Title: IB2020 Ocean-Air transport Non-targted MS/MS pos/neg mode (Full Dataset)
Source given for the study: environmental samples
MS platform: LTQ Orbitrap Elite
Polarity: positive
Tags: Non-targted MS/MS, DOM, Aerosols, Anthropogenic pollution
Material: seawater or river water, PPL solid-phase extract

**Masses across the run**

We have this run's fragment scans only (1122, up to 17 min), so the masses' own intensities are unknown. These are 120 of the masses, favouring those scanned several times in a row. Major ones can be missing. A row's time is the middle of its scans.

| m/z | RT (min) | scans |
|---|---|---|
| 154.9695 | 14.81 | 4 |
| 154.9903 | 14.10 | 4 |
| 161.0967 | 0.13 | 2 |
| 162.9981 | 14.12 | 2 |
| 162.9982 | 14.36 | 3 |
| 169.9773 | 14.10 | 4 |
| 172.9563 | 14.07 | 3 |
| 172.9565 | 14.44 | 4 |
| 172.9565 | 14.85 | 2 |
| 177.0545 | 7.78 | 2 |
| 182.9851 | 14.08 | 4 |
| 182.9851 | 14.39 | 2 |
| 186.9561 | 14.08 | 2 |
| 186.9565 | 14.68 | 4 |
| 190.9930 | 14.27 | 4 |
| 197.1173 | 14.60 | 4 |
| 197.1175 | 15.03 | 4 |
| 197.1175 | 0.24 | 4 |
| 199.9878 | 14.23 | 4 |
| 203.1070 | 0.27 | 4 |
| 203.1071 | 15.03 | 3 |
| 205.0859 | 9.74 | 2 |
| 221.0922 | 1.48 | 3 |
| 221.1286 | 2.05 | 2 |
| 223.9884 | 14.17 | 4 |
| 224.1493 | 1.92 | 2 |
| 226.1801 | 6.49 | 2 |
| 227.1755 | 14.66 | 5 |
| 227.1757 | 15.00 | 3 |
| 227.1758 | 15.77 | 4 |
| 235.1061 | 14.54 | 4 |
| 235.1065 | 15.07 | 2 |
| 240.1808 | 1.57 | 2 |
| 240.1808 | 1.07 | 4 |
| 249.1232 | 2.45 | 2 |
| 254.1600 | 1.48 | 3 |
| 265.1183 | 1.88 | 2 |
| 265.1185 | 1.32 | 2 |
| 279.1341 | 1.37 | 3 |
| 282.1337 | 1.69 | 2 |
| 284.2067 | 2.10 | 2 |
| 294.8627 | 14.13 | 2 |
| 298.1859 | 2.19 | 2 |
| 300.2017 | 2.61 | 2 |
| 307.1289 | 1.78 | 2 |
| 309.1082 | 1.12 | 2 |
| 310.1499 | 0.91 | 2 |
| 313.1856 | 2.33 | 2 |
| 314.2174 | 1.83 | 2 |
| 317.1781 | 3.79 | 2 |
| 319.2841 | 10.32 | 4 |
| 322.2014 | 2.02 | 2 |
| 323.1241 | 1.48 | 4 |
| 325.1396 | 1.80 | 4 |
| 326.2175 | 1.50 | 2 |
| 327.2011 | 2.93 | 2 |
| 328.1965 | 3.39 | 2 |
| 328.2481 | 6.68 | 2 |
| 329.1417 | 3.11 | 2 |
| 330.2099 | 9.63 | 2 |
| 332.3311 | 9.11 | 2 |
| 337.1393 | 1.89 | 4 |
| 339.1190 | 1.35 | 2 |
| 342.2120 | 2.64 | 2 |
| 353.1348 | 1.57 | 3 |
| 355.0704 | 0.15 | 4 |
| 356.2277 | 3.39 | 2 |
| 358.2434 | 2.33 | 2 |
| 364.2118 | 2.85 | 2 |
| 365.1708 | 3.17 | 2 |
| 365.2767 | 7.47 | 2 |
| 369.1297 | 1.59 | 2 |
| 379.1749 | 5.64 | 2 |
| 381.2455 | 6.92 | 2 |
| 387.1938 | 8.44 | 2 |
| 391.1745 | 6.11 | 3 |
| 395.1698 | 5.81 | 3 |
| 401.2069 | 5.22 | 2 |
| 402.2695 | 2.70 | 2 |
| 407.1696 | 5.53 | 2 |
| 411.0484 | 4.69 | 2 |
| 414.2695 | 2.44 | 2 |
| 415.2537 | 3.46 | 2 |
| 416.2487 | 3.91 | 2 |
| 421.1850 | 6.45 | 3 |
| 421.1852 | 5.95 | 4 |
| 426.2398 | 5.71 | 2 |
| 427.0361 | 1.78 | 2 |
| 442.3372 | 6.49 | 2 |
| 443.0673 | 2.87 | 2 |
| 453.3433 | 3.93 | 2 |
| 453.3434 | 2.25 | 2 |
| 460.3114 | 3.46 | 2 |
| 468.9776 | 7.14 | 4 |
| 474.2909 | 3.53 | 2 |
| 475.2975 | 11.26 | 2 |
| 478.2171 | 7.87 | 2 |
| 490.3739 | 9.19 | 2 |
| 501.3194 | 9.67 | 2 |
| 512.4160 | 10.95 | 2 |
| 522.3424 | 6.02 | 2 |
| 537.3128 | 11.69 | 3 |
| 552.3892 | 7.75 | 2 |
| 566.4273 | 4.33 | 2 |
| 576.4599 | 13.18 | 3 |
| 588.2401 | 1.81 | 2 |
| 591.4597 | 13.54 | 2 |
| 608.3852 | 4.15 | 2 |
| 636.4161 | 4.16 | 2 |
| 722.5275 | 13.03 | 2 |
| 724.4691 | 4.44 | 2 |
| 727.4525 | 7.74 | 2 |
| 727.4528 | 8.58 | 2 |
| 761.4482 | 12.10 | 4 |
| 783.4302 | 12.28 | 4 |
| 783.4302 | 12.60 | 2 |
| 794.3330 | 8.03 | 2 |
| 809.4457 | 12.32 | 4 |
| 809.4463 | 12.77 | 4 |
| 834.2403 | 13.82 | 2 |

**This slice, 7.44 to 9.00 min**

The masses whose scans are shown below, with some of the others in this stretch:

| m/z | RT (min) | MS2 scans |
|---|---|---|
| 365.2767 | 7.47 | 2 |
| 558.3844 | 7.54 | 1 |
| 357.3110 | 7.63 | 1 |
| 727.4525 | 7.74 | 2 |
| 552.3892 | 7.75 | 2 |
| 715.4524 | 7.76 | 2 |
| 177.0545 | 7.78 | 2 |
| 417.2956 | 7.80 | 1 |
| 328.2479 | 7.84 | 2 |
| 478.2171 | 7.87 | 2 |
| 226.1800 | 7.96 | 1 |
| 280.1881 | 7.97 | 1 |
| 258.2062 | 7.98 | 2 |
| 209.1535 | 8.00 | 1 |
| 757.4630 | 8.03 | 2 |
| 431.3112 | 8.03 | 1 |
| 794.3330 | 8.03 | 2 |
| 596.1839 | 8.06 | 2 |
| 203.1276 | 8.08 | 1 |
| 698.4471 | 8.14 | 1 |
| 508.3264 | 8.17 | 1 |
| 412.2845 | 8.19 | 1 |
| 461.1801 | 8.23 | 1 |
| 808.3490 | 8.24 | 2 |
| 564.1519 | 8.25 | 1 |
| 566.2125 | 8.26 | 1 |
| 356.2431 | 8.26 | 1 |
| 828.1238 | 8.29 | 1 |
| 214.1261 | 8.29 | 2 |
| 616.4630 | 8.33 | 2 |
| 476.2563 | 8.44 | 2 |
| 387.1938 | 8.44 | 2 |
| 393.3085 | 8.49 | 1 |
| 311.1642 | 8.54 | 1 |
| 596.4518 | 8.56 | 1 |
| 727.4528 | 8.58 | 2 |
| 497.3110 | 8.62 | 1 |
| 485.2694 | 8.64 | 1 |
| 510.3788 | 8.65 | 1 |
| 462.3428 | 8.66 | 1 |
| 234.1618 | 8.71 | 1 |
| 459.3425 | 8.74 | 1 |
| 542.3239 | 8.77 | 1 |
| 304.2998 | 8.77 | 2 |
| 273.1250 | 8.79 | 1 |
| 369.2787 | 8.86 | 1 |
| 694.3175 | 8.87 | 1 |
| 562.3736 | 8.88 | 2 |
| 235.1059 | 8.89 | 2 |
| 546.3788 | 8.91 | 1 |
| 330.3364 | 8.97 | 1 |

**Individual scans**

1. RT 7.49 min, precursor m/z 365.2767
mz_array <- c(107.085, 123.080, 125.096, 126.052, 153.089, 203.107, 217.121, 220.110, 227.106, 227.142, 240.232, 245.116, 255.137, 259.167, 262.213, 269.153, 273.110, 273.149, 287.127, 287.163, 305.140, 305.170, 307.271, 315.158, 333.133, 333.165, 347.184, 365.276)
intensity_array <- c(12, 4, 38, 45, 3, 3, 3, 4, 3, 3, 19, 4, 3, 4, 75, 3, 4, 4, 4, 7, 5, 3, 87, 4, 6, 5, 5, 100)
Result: [M+Na]+ of C19H38N2O3; probably Lauramidopropyl betaine, CCCCCCCCCCCC(=O)NCCC[N+](C)(C)CC(=O)[O-] or a near isomer.
Assigned peaks: 365.276 = precursor; 307.271 = C17H36N2NaO+ loss of C2H2O2; 262.213 = C15H29NNaO+ loss of C4H9NO2; 240.232 = C15H30NO+ loss of C4H8NNaO2; 126.052 = C4H9NNaO2+; 125.096 = C8H13O+; 123.080 = C8H11O+; 107.085 = C8H11+

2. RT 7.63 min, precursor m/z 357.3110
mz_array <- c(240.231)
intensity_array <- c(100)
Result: The ion is C20H41N2O3+. This scan alone may not settle the call.
Assigned peaks: 240.231 = C15H30NO+ loss of C5H11NO2
Possible structures for C20H41N2O3 [M]+ (probability): CCCCCCCCCCCC(=O)NCCC[N+](C)(C)CC(=O)OC: 0.10; not listed: 0.90

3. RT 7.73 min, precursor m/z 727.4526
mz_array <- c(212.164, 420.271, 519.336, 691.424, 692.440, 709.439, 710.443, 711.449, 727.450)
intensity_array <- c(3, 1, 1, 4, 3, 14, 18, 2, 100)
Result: Likely formula C41H62N2O9 ([M+H]+, ion C41H63N2O9+).

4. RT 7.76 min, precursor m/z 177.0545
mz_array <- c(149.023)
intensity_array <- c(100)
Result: [M+H-H2O]+ of C10H10O4; best candidate, uncertain: Monoethyl phthalate, CCOC(=O)c1ccccc1C(=O)O.
Assigned peaks: 149.023 = C8H5O3+ loss of C2H4
Possible structures for C10H10O4 [M+H-H2O]+ (probability): Monoethyl phthalate, CCOC(=O)c1ccccc1C(=O)O: 0.63; not listed: 0.37

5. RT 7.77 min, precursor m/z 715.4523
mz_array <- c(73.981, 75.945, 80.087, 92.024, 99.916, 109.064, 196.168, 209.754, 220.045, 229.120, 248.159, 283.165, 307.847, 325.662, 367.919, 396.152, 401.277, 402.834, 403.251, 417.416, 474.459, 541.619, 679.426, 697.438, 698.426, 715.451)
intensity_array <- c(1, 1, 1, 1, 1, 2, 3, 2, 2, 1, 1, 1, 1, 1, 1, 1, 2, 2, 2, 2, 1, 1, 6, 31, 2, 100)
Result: Tentative composition C40H63N2O9+.
Assigned peaks: 715.451 = precursor; 697.438 = C40H61N2O8+ loss of H2O; 401.277 = C24H37N2O3+; 283.165 = C14H23N2O4+; 220.045 = C7H10NO7+; 109.064 = C7H9O+
Possible structures for C40H62N2O9 [M+H]+ (probability): COCCCOC1CCC2(C)C(C1)C(=O)C=C1C2CCC2(C)C1(O)CCC21C#CCC2CC3C(CNCC(C)O)C(OC3C(O)N2)C(O)C1(C)O: 0.12; COCCCOC1C=CC2(C)C3CCC4(C)C(O)(CCC45C#CCC4CC6C(CNCC(C)O)C(OC6C(O)N4)C(O)C5(C)O)C3=CC(O)C2C1 (in silico): 0.03; not listed: 0.85

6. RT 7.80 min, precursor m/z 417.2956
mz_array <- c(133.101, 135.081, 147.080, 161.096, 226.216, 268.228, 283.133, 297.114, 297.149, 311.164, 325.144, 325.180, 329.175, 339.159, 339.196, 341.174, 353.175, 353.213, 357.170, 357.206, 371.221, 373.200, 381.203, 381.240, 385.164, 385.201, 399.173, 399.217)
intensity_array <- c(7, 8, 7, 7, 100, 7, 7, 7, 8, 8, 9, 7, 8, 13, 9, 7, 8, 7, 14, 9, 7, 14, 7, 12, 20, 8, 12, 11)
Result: Unassigned.

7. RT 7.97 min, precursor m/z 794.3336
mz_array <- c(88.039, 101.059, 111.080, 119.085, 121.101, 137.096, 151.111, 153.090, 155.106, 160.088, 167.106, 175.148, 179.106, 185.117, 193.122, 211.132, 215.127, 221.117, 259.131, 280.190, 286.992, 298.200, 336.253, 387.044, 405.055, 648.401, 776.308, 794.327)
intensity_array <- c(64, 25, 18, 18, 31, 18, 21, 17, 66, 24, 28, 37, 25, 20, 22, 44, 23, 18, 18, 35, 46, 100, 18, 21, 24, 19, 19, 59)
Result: Small ions: 167.106 C10H15O2+, 155.106 C9H15O2+, 153.090 C9H13O2+, 151.111 C10H15O+, 137.096 C9H13O+, 121.101 C9H13+, 119.085 C9H11+, 111.080 C7H11O+, 101.059 C5H9O2+, 88.039 C3H6NO2+.

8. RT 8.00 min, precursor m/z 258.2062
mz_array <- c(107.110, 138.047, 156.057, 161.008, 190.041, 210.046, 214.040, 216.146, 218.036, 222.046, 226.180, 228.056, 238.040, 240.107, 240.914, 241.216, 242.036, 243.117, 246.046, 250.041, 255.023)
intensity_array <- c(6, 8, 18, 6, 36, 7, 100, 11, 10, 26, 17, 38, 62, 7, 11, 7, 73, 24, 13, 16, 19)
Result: The ion is C14H28NO3+. This scan alone may not settle the call.

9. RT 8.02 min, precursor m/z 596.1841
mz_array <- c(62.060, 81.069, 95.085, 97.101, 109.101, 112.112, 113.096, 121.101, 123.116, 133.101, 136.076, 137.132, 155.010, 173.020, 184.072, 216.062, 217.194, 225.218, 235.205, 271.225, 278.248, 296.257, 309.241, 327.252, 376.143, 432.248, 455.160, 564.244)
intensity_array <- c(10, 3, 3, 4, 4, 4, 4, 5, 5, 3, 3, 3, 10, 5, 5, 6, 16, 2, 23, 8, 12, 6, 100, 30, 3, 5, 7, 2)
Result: Small ions: 121.101 C9H13+, 62.060 C2H8NO+.

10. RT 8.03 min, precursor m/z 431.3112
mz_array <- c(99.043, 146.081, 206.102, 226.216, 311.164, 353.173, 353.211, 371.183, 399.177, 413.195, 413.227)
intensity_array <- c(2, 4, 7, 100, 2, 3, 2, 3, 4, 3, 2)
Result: Candidate ion formulas, none certain: C22H43N2O6+ 0.19.

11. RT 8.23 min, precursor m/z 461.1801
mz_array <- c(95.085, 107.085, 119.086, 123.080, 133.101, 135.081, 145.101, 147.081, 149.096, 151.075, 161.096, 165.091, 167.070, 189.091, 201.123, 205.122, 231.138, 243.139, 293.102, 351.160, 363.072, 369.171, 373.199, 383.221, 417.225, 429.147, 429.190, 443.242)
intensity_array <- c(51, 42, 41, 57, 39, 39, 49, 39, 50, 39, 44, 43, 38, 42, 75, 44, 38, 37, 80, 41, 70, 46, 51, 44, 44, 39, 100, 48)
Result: Tentative composition C24H29O9+.

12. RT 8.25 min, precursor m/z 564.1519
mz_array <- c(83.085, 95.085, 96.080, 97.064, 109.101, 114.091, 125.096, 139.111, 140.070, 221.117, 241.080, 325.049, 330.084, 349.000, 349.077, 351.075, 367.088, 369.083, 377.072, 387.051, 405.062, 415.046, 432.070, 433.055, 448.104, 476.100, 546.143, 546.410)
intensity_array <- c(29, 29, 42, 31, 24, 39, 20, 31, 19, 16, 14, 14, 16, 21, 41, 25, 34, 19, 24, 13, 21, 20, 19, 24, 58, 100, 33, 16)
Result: Small ions: 140.070 C7H10NO2+, 139.111 C9H15O+, 125.096 C8H13O+, 114.091 C6H12NO+, 109.101 C8H13+, 97.064 C6H9O+, 96.080 C6H10N+, 95.085 C7H11+, 83.085 C6H11+.

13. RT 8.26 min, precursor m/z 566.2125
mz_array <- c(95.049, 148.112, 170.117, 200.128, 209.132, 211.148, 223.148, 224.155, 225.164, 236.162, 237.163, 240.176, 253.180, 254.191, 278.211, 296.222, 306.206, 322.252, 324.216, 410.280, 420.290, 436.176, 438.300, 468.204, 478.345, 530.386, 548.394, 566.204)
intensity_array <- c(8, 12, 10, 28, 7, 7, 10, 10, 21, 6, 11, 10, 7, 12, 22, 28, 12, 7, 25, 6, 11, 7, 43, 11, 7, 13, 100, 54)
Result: Small ions: 148.112 C10H14N+, 95.049 C6H7O+.

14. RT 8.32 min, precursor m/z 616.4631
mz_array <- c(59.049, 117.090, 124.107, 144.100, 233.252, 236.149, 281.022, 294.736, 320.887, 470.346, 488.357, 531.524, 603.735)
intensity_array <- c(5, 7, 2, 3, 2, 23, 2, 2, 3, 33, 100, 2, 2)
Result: The ion is C30H66NO11+. This scan alone may not settle the call.

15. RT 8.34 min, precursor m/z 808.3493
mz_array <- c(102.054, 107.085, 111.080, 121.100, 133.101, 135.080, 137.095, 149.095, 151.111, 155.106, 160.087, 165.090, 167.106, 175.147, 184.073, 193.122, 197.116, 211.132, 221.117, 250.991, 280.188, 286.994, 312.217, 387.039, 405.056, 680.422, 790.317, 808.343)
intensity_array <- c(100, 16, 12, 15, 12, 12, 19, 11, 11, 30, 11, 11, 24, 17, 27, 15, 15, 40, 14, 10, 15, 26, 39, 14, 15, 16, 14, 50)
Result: Small ions: 167.106 C10H15O2+, 165.090 C10H13O2+, 155.106 C9H15O2+, 151.111 C10H15O+, 137.095 C9H13O+, 135.080 C9H11O+, 133.101 C10H13+, 121.100 C9H13+, 111.080 C7H11O+, 107.085 C8H11+, 102.054 C4H8NO2+.

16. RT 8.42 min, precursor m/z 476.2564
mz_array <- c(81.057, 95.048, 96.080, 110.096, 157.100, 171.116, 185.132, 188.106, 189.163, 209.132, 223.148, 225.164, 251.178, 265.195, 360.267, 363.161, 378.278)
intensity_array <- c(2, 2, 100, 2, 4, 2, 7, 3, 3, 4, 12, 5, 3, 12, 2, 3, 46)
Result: Precursor loses H3PO4 to 378.278. Small ions: 96.080 C6H10N+.

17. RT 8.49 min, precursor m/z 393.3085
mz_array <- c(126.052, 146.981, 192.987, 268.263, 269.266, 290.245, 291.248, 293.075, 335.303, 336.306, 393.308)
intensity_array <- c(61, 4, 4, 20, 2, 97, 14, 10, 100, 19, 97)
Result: [M+Na]+ of C21H42N2O3; probably Myristamidopropyl betaine, CCCCCCCCCCCCCC(=O)NCCC[N+](C)(C)CC(=O)[O-] or a near isomer. Likely class: Carboxylic acids and derivatives.
Assigned peaks: 393.308 = precursor; 335.303 = C19H40N2NaO+ loss of C2H2O2; 290.245 = C17H33NNaO+ loss of C4H9NO2; 268.263 = C17H34NO+ loss of C4H8NNaO2; 126.052 = C4H9NNaO2+

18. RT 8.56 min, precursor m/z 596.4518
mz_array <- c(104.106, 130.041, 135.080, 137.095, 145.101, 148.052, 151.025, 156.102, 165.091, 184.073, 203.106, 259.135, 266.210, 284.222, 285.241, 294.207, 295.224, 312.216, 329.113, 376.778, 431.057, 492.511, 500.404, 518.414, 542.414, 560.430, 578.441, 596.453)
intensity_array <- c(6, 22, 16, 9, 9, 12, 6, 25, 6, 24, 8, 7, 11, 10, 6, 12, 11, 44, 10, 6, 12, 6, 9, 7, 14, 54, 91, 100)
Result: The ion is C34H62NO7+.
Assigned peaks: 596.453 = precursor; 560.430 = C34H58NO5+ loss of 2 H2O; 312.216 = C17H30NO4+; 285.241 = C17H33O3+; 284.222 = C16H30NO3+; 266.210 = C16H28NO2+; 203.106 = C13H15O2+; 165.091 = C10H13O2+; 156.102 = C8H14NO2+; 148.052 = C9H8O2+•; 145.101 = C11H13+; 137.095 = C9H13O+; 135.080 = C9H11O+; 130.041 = C9H6O+•; 104.106 = C5H14NO+

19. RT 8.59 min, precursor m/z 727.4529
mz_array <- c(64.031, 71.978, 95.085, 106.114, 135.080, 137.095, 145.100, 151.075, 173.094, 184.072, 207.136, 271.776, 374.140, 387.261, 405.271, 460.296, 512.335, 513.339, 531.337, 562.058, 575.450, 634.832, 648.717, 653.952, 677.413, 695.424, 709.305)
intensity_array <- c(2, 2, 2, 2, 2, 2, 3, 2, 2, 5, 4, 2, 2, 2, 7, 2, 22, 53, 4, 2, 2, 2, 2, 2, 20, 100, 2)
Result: Candidate ion formulas, none certain: C41H63N2O9+ 0.19. Precursor loses CH4O to 695.424.

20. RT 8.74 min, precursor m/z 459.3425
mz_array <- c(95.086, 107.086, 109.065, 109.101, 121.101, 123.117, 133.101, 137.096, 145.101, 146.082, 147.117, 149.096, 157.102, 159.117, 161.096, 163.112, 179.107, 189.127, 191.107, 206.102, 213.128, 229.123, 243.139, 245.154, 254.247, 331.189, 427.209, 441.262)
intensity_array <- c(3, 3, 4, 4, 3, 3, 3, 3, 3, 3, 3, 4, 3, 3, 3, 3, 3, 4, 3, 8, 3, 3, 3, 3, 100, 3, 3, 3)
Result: Tentative composition C24H47N2O6+.
Assigned peaks: 254.247 = C16H32NO+; 206.102 = C8H16NO5+
Possible structures for C24H46N2O6 [M+H]+ (probability): CCCCCCCCCCCCCC(=O)NCCN(CCOCCC(=O)O)CCC(=O)O: 0.48; not listed: 0.52

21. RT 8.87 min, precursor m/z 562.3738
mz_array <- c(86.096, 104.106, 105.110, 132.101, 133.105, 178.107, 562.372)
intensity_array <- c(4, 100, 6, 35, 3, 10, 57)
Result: Tentatively LDGCC 22:6, CCC=CCC=CCC=CCC=CCC=CCC=CCCC(=O)OCC(O)COC(OCC[N+](C)(C)C)C(=O)[O-] or a related isomer (C32H51NO7, [M+H]+).
Assigned peaks: 562.372 = precursor; 178.107 = C7H16NO4+; 132.101 = C6H14NO2+; 104.106 = C5H14NO+

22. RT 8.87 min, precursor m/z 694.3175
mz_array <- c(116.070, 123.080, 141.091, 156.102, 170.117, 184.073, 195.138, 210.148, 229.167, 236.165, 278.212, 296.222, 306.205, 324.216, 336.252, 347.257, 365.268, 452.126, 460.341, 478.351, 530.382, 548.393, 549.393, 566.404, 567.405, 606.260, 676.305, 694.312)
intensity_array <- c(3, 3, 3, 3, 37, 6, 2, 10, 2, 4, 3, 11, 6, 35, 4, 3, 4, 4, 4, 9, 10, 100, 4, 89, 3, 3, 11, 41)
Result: Precursor loses H2O to 676.305. Small ions: 170.117 C9H16NO2+.

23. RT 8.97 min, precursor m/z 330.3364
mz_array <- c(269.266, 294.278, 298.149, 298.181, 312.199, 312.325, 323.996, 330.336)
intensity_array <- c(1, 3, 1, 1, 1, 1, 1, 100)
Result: Tentative composition C20H44NO2+.

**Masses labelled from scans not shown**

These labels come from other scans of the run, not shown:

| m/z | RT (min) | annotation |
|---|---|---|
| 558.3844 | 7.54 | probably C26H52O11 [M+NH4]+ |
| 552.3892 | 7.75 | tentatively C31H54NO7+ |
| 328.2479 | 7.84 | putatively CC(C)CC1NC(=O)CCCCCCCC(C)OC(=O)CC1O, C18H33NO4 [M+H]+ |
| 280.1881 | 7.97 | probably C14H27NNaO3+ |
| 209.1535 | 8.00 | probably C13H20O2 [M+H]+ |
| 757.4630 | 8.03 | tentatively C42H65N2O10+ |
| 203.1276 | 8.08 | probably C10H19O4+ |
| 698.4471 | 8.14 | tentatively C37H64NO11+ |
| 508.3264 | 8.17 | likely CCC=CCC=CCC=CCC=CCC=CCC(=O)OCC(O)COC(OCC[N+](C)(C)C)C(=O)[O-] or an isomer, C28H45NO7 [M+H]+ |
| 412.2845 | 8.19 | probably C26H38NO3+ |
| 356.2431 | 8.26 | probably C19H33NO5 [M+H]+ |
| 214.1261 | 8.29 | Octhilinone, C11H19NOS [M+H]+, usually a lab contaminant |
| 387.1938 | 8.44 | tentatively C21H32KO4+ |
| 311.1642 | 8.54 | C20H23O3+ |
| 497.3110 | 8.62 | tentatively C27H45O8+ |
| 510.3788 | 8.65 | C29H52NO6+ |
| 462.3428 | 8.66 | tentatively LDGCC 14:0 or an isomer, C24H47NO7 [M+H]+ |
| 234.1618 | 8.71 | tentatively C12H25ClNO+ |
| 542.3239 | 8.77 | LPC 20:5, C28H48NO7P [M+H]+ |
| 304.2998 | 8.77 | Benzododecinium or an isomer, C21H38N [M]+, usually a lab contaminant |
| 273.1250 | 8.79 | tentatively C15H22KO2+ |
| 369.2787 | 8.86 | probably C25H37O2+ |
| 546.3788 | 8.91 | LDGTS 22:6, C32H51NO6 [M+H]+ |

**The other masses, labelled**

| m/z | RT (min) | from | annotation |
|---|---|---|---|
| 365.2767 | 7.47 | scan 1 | likely Lauramidopropyl betaine or an isomer, C19H38N2O3 [M+Na]+, usually a lab contaminant |
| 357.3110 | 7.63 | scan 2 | probably C20H41N2O3+ |
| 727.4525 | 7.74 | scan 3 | probably C41H62N2O9 [M+H]+ |
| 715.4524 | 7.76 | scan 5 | tentatively C40H63N2O9+ |
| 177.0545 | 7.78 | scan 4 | tentatively Monoethyl phthalate, C10H10O4 [M+H-H2O]+, usually a lab contaminant |
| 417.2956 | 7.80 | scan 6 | unassigned |
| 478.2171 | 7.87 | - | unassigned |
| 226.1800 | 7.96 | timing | probably [M+NH4]+ of the molecule that gives 209.1535 (C13H20O2) |
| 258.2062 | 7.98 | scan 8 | probably C14H28NO3+ |
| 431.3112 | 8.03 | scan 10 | unassigned |
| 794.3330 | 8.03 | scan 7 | unassigned |
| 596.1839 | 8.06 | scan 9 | unassigned |
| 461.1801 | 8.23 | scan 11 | tentatively C24H29O9+ |
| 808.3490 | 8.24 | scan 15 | unassigned |
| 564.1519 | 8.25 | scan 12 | unassigned |
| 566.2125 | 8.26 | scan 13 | unassigned |
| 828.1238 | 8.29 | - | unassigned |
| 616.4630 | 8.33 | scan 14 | probably C30H66NO11+ |
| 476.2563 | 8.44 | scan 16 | unassigned |
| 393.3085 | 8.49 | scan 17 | likely Myristamidopropyl betaine or an isomer, C21H42N2O3 [M+Na]+, usually a lab contaminant |
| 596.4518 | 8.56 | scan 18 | C34H62NO7+ |
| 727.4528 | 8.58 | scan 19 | unassigned |
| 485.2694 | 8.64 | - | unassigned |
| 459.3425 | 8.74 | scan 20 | tentatively C24H47N2O6+ |
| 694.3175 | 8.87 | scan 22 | unassigned |
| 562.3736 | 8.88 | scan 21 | tentatively LDGCC 22:6 or an isomer, C32H51NO7 [M+H]+ |
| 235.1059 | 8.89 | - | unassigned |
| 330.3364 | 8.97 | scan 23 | tentatively C20H44NO2+ |

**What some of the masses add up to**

- At 8.00 min, 2 masses probably come from one molecule, C13H20O2: 209.1535 [M+H]+ and 226.1800 [M+NH4]+.